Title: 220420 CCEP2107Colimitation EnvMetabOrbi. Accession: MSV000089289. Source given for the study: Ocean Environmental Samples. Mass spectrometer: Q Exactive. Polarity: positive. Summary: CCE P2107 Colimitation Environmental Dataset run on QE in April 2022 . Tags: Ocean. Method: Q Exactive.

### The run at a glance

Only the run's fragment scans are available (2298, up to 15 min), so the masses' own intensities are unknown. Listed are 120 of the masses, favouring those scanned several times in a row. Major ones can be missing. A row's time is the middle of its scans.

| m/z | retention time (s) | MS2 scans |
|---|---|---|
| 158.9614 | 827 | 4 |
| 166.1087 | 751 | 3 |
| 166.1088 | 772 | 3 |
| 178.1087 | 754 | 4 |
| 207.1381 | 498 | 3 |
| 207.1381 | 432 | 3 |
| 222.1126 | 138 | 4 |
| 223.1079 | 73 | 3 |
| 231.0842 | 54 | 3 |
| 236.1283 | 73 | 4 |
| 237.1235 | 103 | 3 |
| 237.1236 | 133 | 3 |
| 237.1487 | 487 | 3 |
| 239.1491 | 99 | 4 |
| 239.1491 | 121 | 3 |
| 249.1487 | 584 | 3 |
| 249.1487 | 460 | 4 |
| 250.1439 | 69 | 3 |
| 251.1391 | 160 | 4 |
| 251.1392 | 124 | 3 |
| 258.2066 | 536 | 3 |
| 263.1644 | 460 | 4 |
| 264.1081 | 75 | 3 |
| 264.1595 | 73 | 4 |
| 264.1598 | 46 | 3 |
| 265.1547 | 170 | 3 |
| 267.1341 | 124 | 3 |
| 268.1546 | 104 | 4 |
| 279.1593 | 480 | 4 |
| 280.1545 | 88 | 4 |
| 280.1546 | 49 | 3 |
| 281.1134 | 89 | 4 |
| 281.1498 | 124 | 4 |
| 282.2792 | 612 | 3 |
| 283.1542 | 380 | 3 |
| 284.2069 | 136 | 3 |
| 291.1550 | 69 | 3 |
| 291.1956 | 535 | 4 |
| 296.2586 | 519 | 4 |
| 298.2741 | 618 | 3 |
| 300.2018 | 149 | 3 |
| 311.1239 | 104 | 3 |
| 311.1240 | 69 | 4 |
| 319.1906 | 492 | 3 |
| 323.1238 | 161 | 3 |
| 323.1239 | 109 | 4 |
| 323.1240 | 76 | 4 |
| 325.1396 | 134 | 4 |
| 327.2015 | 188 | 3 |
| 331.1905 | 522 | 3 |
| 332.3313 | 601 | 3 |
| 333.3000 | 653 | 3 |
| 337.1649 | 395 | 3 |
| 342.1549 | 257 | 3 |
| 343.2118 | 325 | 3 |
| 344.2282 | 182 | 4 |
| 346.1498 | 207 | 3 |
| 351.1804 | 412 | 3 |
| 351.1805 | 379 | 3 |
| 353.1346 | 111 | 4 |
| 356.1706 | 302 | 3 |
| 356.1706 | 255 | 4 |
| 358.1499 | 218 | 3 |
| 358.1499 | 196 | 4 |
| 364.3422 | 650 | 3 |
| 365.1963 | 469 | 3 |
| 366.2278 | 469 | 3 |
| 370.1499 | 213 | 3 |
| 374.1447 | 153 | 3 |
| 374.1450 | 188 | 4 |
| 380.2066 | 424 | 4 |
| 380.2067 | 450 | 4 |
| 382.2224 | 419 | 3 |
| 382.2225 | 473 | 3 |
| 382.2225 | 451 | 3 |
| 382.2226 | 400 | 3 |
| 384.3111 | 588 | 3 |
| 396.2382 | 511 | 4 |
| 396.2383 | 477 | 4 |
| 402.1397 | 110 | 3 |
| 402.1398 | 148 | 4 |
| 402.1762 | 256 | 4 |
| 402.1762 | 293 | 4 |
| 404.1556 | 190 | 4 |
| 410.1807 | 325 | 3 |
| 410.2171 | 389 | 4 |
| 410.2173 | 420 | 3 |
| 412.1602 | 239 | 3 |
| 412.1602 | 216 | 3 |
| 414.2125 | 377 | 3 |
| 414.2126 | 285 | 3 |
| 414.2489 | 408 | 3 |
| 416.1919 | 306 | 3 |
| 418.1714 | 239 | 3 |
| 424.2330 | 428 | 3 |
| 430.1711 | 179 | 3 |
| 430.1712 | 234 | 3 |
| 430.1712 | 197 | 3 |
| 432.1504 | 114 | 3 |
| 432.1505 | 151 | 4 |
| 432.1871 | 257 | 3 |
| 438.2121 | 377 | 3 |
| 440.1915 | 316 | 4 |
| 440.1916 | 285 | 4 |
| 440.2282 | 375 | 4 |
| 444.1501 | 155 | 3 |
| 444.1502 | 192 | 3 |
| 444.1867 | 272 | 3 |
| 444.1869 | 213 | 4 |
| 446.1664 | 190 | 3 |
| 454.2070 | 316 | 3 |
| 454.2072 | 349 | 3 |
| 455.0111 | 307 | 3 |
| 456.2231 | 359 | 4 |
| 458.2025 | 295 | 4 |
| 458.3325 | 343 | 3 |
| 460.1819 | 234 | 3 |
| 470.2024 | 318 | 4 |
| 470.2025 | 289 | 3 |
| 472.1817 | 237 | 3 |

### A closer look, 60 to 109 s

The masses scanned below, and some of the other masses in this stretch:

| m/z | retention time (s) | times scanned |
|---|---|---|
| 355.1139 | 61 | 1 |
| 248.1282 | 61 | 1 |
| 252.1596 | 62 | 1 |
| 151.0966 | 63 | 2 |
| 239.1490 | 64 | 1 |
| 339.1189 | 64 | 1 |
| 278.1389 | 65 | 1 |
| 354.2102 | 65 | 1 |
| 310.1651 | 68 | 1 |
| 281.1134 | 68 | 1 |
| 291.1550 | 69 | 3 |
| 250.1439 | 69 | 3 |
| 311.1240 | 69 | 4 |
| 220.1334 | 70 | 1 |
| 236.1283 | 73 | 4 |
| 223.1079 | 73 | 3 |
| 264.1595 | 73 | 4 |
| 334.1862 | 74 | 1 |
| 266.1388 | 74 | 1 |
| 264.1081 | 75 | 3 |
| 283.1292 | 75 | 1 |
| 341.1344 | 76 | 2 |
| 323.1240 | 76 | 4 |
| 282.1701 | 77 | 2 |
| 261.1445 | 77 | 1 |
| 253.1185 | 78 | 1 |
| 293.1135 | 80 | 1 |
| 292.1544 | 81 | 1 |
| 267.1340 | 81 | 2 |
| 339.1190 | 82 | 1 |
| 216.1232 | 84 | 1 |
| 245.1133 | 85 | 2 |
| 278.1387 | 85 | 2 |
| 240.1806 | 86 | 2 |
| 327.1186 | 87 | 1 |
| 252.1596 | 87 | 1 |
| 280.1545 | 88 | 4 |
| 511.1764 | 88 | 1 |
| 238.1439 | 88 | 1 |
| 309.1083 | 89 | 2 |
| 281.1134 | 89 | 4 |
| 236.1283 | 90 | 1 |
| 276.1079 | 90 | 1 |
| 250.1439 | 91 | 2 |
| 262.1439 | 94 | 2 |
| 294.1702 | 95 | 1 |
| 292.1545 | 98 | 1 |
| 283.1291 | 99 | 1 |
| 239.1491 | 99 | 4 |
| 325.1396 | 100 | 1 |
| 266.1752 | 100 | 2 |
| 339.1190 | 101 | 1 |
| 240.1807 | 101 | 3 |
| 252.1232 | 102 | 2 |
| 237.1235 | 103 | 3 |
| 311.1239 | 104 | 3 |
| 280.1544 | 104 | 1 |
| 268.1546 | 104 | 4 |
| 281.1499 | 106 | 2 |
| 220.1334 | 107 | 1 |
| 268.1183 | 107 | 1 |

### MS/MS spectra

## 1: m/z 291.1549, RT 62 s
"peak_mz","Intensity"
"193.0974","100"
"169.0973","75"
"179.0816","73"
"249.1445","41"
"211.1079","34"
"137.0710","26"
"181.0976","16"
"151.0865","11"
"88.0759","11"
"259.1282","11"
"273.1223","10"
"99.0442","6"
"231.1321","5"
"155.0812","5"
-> C12H23N2O6+; most likely C12H22N2O6 as [M+H]+. No structure assigned.
Peak formulas, by exact mass: 88.0759 C4H10NO+; 99.0442 C5H7O2+ loss of C7H16N2O4; 137.0710 C7H9N2O+; 151.0865 C8H11N2O+; 155.0812 C7H11N2O2+ loss of C5H12O4; 169.0973 C8H13N2O2+ loss of C4H10O4; 179.0816 C9H11N2O2+; 181.0976 C9H13N2O2+; 193.0974 C10H13N2O2+; 211.1079 C10H15N2O3+; 249.1445 C10H21N2O5+ loss of C2H2O; 259.1282 C11H19N2O5+ loss of CH4O

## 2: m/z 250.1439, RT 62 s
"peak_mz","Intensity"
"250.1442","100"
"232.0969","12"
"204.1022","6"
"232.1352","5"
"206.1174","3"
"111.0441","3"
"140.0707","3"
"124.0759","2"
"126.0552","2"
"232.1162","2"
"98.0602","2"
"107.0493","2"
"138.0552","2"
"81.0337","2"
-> Ion formula C14H20NO3+; adduct and structure open.
Peak formulas, by exact mass: 81.0337 C5H5O+ loss of C9H15NO2; 98.0602 C5H8NO+ loss of C9H12O2; 107.0493 C7H7O+ loss of C7H13NO2; 111.0441 C6H7O2+ loss of C8H13NO; 124.0759 C7H10NO+ loss of C7H10O2; 126.0552 C6H8NO2+ loss of C8H12O; 138.0552 C7H8NO2+ loss of C7H12O; 140.0707 C7H10NO2+ loss of C7H10O; 204.1022 C12H14NO2+ loss of C2H6O; 206.1174 C12H16NO2+ loss of C2H4O; 250.1442 C14H20NO3+ precursor

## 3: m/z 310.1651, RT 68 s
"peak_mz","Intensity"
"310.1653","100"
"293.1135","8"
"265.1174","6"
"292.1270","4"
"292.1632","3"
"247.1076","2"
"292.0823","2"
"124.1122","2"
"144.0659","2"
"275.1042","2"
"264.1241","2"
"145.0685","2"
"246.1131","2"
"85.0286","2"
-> Best ion formula, uncertain: C16H24NO5+. Another ion of the same compound would help confirm this.

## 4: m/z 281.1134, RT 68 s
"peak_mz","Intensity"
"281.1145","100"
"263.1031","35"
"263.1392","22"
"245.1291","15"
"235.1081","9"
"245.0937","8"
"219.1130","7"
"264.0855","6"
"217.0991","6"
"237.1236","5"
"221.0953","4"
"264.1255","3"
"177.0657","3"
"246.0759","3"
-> Ion formula C13H17N2O5+; adduct and structure open. A better scan would help confirm this.

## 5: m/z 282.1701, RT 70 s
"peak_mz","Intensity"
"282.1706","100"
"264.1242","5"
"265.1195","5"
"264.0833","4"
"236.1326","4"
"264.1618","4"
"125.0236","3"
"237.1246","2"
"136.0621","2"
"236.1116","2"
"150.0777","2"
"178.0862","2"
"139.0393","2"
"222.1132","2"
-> Best ion formula, uncertain: C15H24NO4+.

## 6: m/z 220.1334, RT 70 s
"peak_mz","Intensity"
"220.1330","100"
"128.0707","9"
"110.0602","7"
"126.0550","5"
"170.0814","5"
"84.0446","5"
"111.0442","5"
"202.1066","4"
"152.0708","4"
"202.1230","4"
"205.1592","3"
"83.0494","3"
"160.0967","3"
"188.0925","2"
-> C13H18NO2+; most likely C13H17NO2 as [M+H]+. No structure assigned.
Peak formulas, by exact mass: 83.0494 C5H7O+ loss of C8H11NO; 84.0446 C4H6NO+ loss of C9H12O; 110.0602 C6H8NO+ loss of C7H10O; 111.0442 C6H7O2+ loss of C7H11N; 126.0550 C6H8NO2+ loss of C7H10; 128.0707 C6H10NO2+ loss of C7H8; 152.0708 C8H10NO2+ loss of C5H8; 202.1230 C13H16NO+ loss of H2O; 220.1330 C13H18NO2+ precursor

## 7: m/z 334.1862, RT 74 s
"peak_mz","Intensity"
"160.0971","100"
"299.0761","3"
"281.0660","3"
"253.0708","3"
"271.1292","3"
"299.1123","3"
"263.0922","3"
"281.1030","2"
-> Best ion formula, uncertain: C15H28NO7+. Another ion of the same compound would help confirm this.
Peak formulas, by exact mass: 160.0971 C7H14NO3+ loss of C8H14O4

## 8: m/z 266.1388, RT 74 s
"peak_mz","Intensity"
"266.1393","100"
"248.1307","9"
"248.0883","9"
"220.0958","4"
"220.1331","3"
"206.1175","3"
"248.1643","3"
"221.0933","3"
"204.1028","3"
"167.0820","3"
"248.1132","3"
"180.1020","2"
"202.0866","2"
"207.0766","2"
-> Ion formula C14H20NO4+; adduct and structure open. A better scan would help confirm this.

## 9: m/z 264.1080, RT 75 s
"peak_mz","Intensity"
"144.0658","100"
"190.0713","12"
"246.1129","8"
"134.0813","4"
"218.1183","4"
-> C10H18NO7+; most likely C10H17NO7 as [M+H]+. No structure assigned.
Peak formulas, by exact mass: 144.0658 C6H10NO3+ loss of C4H8O4; 190.0713 C7H12NO5+ loss of C3H6O2
Chance of each structure for C10H17NO7 [M+H]+: CC(O)C(NC(CCCC(=O)O)C(=O)O)C(=O)O (0.10); 2-acetamido-5-(2,3-dihydroxypropoxy)-5-oxopentanoic acid, CC(=O)NC(CCC(=O)OCC(O)CO)C(=O)O (0.08); none of these (0.82)

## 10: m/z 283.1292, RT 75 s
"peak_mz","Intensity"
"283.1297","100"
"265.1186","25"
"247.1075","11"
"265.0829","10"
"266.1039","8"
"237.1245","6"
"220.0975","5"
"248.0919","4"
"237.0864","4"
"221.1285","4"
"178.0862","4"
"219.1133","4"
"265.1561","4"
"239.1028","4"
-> Ion formula C13H19N2O5+; adduct and structure open.
Peak formulas, by exact mass: 178.0862 C10H12NO2+ loss of C3H7NO3; 219.1133 C12H15N2O2+ loss of CH2O2 + H2O; 220.0975 C12H14NO3+ loss of CH5NO2; 221.1285 C12H17N2O2+ loss of CH2O3; 237.0864 C11H13N2O4+ loss of C2H6O; 237.1245 C12H17N2O3+ loss of CH2O2; 239.1028 C11H15N2O4+ loss of C2H4O; 247.1075 C13H15N2O3+ loss of 2 H2O; 248.0919 C13H14NO4+ loss of H2O + NH3; 265.1186 C13H17N2O4+ loss of H2O; 283.1297 C13H19N2O5+ precursor

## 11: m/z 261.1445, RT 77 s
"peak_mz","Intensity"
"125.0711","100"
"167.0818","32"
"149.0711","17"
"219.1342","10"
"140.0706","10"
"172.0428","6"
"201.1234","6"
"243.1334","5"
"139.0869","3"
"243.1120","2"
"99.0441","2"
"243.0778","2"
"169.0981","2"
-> C11H21N2O5+; most likely C11H20N2O5 as [M+H]+. No structure assigned.
Peak formulas, by exact mass: 125.0711 C6H9N2O+ loss of C5H12O4; 140.0706 C7H10NO2+ loss of C4H11NO3; 149.0711 C8H9N2O+; 167.0818 C8H11N2O2+; 201.1234 C9H17N2O3+ loss of C2H4O2; 219.1342 C9H19N2O4+ loss of C2H2O; 243.1334 C11H19N2O4+ loss of H2O

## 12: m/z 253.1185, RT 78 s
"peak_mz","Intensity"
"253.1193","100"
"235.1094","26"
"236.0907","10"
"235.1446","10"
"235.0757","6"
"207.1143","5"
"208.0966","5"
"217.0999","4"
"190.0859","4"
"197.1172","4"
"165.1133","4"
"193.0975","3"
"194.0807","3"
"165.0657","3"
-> Ion formula C12H17N2O4+; adduct and structure open.

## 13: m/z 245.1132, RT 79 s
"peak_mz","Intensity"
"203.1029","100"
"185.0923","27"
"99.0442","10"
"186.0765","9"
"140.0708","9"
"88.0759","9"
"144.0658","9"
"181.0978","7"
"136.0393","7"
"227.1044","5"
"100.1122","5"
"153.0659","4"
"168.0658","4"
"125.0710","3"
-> Ion formula C10H17N2O5+; adduct and structure open. Likely class: Carboxylic acids and derivatives.
Peak formulas, by exact mass: 88.0759 C4H10NO+ loss of C6H7NO4; 99.0442 C5H7O2+ loss of C5H10N2O3; 100.1122 C6H14N+ loss of C4H3NO5; 136.0393 C7H6NO2+; 140.0708 C7H10NO2+ loss of C3H7NO3; 144.0658 C6H10NO3+ loss of C4H7NO2; 181.0978 C9H13N2O2+ loss of CH2O2 + H2O; 185.0923 C8H13N2O3+ loss of C2H4O2; 186.0765 C8H12NO4+ loss of C2H5NO; 203.1029 C8H15N2O4+ loss of C2H2O

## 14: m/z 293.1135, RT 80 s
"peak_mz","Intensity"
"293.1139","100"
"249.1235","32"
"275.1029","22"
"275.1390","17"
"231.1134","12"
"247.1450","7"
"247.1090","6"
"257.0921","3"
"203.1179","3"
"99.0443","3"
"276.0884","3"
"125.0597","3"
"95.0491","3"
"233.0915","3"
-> Ion formula C14H17N2O5+; adduct and structure open.
Peak formulas, by exact mass: 95.0491 C6H7O+ loss of C8H10N2O4; 99.0443 C5H7O2+ loss of C9H10N2O3; 125.0597 C7H9O2+ loss of C7H8N2O3; 203.1179 C12H15N2O+ loss of C2H2O4; 231.1134 C13H15N2O2+ loss of CH2O3; 233.0915 C12H13N2O3+ loss of C2H4O2; 249.1235 C13H17N2O3+ loss of CO2; 257.0921 C14H13N2O3+ loss of 2 H2O; 275.1029 C14H15N2O4+ loss of H2O; 293.1139 C14H17N2O5+ precursor

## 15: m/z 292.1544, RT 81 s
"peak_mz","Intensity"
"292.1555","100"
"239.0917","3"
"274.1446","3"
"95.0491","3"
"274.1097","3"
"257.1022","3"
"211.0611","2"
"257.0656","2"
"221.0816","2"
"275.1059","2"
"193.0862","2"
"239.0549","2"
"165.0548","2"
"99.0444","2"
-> Best ion formula, uncertain: C16H22NO4+.
Peak formulas, by exact mass: 95.0491 C6H7O+ loss of C10H15NO3; 99.0444 C5H7O2+ loss of C11H15NO2; 165.0548 C9H9O3+ loss of C7H13NO; 193.0862 C11H13O3+ loss of C5H9NO; 221.0816 C12H13O4+ loss of C4H9N; 274.1446 C16H20NO3+ loss of H2O; 292.1555 C16H22NO4+ precursor
Chance of each structure for C16H21NO4 [M+H]+: CC(=O)c1cc(CC(C)O)c(OCCCCC#N)cc1O (0.10); none of these (0.90)

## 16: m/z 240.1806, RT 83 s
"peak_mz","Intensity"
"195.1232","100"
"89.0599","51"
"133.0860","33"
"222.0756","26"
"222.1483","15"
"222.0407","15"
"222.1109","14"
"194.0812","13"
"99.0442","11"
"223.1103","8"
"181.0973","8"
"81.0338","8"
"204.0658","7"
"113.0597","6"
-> C10H26NO5+; most likely C10H22O5 as [M+NH4]+. No structure assigned. A better scan would help confirm this.
Peak formulas, by exact mass: 81.0338 C5H5O+; 89.0599 C4H9O2+; 99.0442 C5H7O2+; 113.0597 C6H9O2+; 195.1232 C8H19O5+ loss of C2H7N

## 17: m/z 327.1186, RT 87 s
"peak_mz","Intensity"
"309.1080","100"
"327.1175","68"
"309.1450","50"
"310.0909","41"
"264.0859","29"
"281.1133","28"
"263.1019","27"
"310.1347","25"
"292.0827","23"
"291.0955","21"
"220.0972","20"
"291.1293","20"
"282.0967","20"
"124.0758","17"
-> Ion formula C14H19N2O7+; adduct and structure open.
Peak formulas, by exact mass: 124.0758 C7H10NO+; 220.0972 C12H14NO3+ loss of C2H5NO4; 263.1019 C13H15N2O4+ loss of CH2O2 + H2O; 264.0859 C13H14NO5+ loss of CH5NO2; 281.1133 C13H17N2O5+ loss of CH2O2; 282.0967 C13H16NO6+ loss of CH3NO; 292.0827 C14H14NO6+ loss of H2O + NH3; 309.1080 C14H17N2O6+ loss of H2O; 327.1175 C14H19N2O7+ precursor

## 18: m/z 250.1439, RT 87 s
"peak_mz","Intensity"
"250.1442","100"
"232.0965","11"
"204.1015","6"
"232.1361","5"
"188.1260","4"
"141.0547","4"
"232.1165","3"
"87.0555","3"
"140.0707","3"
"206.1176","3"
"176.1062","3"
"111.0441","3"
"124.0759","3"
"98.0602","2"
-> Ion formula C14H20NO3+; adduct and structure open.
Peak formulas, by exact mass: 98.0602 C5H8NO+ loss of C9H12O2; 111.0441 C6H7O2+ loss of C8H13NO; 124.0759 C7H10NO+ loss of C7H10O2; 140.0707 C7H10NO2+ loss of C7H10O; 141.0547 C7H9O3+ loss of C7H11N; 204.1015 C12H14NO2+ loss of C2H6O; 206.1176 C12H16NO2+ loss of C2H4O; 250.1442 C14H20NO3+ precursor

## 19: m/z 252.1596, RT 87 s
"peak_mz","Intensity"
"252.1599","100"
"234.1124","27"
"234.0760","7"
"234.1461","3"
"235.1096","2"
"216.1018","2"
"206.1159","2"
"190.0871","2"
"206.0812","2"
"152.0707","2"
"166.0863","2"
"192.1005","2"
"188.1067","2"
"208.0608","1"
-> Best ion formula, uncertain: C14H22NO3+.

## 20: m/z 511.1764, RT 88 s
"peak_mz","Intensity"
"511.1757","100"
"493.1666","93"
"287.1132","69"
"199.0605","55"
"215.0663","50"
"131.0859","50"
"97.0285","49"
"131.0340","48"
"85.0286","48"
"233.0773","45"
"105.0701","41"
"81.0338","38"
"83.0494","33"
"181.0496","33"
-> Tentative formulas, best first: C19H31N2O14+ 0.66. Under C19H31N2O14+: fragments: 493.1666 C19H29N2O13+, 287.1132 C13H19O7+, 233.0773 C8H13N2O6+, 215.0663 C8H11N2O5+, 199.0605 C9H11O5+, 181.0496 C9H9O4+, 131.0859 C10H11+, 131.0340 C5H7O4+, 105.0701 C8H9+, 97.0285 C5H5O2+, 85.0286 C4H5O2+, 83.0494 C5H7O+, 81.0338 C5H5O+. Neutral losses: H2O to 493.1666.

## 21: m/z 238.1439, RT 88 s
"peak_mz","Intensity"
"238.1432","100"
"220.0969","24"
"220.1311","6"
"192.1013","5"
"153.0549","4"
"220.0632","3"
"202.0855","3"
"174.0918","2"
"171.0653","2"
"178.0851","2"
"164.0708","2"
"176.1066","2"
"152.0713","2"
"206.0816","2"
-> Best ion formula, uncertain: C13H20NO3+.

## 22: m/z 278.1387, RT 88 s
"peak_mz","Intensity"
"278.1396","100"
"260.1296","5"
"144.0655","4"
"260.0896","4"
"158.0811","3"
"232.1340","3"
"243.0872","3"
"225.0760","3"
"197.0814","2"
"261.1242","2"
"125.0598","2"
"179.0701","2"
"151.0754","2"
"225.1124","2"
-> Ion formula C15H20NO4+; adduct and structure open.
Peak formulas, by exact mass: 125.0598 C7H9O2+ loss of C8H11NO2; 144.0655 C6H10NO3+ loss of C9H10O; 151.0754 C9H11O2+ loss of C6H9NO2; 158.0811 C7H12NO3+ loss of C8H8O; 179.0701 C10H11O3+ loss of C5H9NO; 197.0814 C10H13O4+ loss of C5H7N; 225.1124 C12H17O4+ loss of C3H3N; 232.1340 C14H18NO2+ loss of CH2O2; 278.1396 C15H20NO4+ precursor

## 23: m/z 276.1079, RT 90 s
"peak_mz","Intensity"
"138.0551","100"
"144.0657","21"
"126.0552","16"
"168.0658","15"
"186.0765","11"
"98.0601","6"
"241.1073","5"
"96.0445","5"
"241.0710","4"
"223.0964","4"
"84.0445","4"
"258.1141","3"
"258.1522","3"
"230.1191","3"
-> Ion formula C11H18NO7+; adduct and structure open. Likely class: Organooxygen compounds.
Peak formulas, by exact mass: 96.0445 C5H6NO+ loss of C6H12O6; 98.0601 C5H8NO+ loss of C6H10O6; 126.0552 C6H8NO2+ loss of C5H10O5; 138.0551 C7H8NO2+ loss of C4H10O5; 144.0657 C6H10NO3+ loss of C5H8O4; 168.0658 C8H10NO3+ loss of C3H8O4; 186.0765 C8H12NO4+ loss of C3H6O3; 241.0710 C11H13O6+ loss of H2O + NH3

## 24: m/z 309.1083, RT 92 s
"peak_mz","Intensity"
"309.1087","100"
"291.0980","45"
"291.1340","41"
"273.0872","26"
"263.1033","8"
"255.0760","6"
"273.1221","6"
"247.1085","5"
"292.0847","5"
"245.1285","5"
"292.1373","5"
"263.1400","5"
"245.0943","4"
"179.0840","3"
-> Ion formula C14H17N2O6+; adduct and structure open.
Peak formulas, by exact mass: 247.1085 C13H15N2O3+ loss of CH2O3; 255.0760 C14H11N2O3+ loss of 3 H2O; 263.1033 C13H15N2O4+ loss of CH2O2; 273.0872 C14H13N2O4+ loss of 2 H2O; 291.0980 C14H15N2O5+ loss of H2O; 309.1087 C14H17N2O6+ precursor

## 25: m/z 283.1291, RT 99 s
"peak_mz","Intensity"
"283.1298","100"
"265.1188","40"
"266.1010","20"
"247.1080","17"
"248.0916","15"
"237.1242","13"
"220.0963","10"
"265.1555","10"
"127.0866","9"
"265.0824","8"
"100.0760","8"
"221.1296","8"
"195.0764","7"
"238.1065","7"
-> Ion formula C13H19N2O5+; adduct and structure open.
Peak formulas, by exact mass: 100.0760 C5H10NO+ loss of C8H9NO4; 127.0866 C6H11N2O+ loss of C7H8O4; 195.0764 C9H11N2O3+ loss of C4H8O2; 220.0963 C12H14NO3+ loss of CH5NO2; 221.1296 C12H17N2O2+ loss of CH2O3; 237.1242 C12H17N2O3+ loss of CH2O2; 247.1080 C13H15N2O3+ loss of 2 H2O; 248.0916 C13H14NO4+ loss of H2O + NH3; 265.1188 C13H17N2O4+ loss of H2O; 283.1298 C13H19N2O5+ precursor

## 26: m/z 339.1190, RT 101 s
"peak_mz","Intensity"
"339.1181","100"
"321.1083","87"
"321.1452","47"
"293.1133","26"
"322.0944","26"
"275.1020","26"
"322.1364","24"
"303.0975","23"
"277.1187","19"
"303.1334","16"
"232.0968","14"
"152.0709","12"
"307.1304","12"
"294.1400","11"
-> Ion formula C15H19N2O7+; adduct and structure open.
Peak formulas, by exact mass: 152.0709 C8H10NO2+ loss of C7H9NO5; 232.0968 C13H14NO3+ loss of C2H5NO4; 275.1020 C14H15N2O4+ loss of CH2O2 + H2O; 277.1187 C14H17N2O4+ loss of CH2O3; 293.1133 C14H17N2O5+ loss of CH2O2; 303.0975 C15H15N2O5+ loss of 2 H2O; 321.1083 C15H17N2O6+ loss of H2O; 339.1181 C15H19N2O7+ precursor

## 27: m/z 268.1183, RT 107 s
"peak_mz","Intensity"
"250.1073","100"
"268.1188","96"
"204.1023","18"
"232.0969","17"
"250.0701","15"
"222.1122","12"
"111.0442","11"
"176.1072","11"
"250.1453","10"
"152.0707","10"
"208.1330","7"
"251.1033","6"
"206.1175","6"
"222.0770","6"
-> C13H18NO5+; most likely C13H17NO5 as [M+H]+. No structure assigned.
Peak formulas, by exact mass: 111.0442 C6H7O2+ loss of C7H11NO3; 152.0707 C8H10NO2+ loss of C5H8O3; 176.1072 C11H14NO+ loss of C2H4O4; 204.1023 C12H14NO2+ loss of CH2O2 + H2O; 206.1175 C12H16NO2+ loss of CH2O3; 222.0770 C11H12NO4+ loss of C2H6O; 222.1122 C12H16NO3+ loss of CH2O2; 232.0969 C13H14NO3+ loss of 2 H2O; 250.1073 C13H16NO4+ loss of H2O; 268.1188 C13H18NO5+ precursor

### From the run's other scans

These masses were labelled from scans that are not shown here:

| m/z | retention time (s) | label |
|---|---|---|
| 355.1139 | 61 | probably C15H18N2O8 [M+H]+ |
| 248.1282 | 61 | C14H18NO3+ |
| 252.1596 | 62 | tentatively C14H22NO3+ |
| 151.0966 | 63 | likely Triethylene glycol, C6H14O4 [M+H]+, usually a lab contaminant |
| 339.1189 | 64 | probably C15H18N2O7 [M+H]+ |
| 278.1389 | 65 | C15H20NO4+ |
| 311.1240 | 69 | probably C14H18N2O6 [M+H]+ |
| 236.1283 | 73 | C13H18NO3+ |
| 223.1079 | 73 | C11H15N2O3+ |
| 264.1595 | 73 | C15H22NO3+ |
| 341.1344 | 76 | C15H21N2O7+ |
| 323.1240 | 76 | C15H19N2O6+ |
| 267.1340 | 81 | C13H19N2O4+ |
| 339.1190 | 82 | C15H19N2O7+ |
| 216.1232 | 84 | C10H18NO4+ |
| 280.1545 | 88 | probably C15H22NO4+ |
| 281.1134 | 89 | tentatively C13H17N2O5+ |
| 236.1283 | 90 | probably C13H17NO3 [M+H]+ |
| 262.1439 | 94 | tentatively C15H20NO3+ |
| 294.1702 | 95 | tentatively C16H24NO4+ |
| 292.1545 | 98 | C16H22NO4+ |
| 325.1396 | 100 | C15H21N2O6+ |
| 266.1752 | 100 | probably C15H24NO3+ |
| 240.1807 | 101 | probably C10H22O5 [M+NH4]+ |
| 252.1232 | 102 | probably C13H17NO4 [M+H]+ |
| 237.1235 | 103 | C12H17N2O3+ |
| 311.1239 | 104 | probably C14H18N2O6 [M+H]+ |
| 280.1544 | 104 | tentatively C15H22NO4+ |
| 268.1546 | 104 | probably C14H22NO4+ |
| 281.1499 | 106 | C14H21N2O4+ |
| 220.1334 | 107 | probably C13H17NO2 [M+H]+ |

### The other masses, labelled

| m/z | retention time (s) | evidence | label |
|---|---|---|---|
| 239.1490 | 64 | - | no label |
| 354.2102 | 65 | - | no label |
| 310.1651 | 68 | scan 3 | tentatively C16H24NO5+ |
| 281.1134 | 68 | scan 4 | probably C13H17N2O5+ |
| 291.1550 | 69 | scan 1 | probably C12H22N2O6 [M+H]+ |
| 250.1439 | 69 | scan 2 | C14H20NO3+ |
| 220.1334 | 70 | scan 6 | probably C13H17NO2 [M+H]+ |
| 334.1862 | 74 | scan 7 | tentatively C15H28NO7+ |
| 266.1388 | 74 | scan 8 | probably C14H20NO4+ |
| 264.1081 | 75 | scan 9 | probably C10H17NO7 [M+H]+ |
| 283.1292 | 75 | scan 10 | C13H19N2O5+ |
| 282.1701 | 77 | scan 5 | tentatively C15H24NO4+ |
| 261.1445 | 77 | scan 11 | probably C11H20N2O5 [M+H]+ |
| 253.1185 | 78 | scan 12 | probably C12H17N2O4+ |
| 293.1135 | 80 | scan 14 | C14H17N2O5+ |
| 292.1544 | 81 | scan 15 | tentatively C16H22NO4+ |
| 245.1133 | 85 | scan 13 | C10H17N2O5+ |
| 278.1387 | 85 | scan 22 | C15H20NO4+ |
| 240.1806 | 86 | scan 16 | probably C10H22O5 [M+NH4]+ |
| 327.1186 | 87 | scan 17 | C14H19N2O7+ |
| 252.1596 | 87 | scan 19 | tentatively C14H22NO3+ |
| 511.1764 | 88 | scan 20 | no label |
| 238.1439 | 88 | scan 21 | tentatively C13H20NO3+ |
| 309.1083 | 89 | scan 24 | C14H17N2O6+ |
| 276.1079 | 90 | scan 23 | C11H18NO7+ |
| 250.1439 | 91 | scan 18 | C14H20NO3+ |
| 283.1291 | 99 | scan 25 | C13H19N2O5+ |
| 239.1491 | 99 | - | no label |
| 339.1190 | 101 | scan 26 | C15H19N2O7+ |
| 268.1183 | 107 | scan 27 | probably C13H17NO5 [M+H]+ |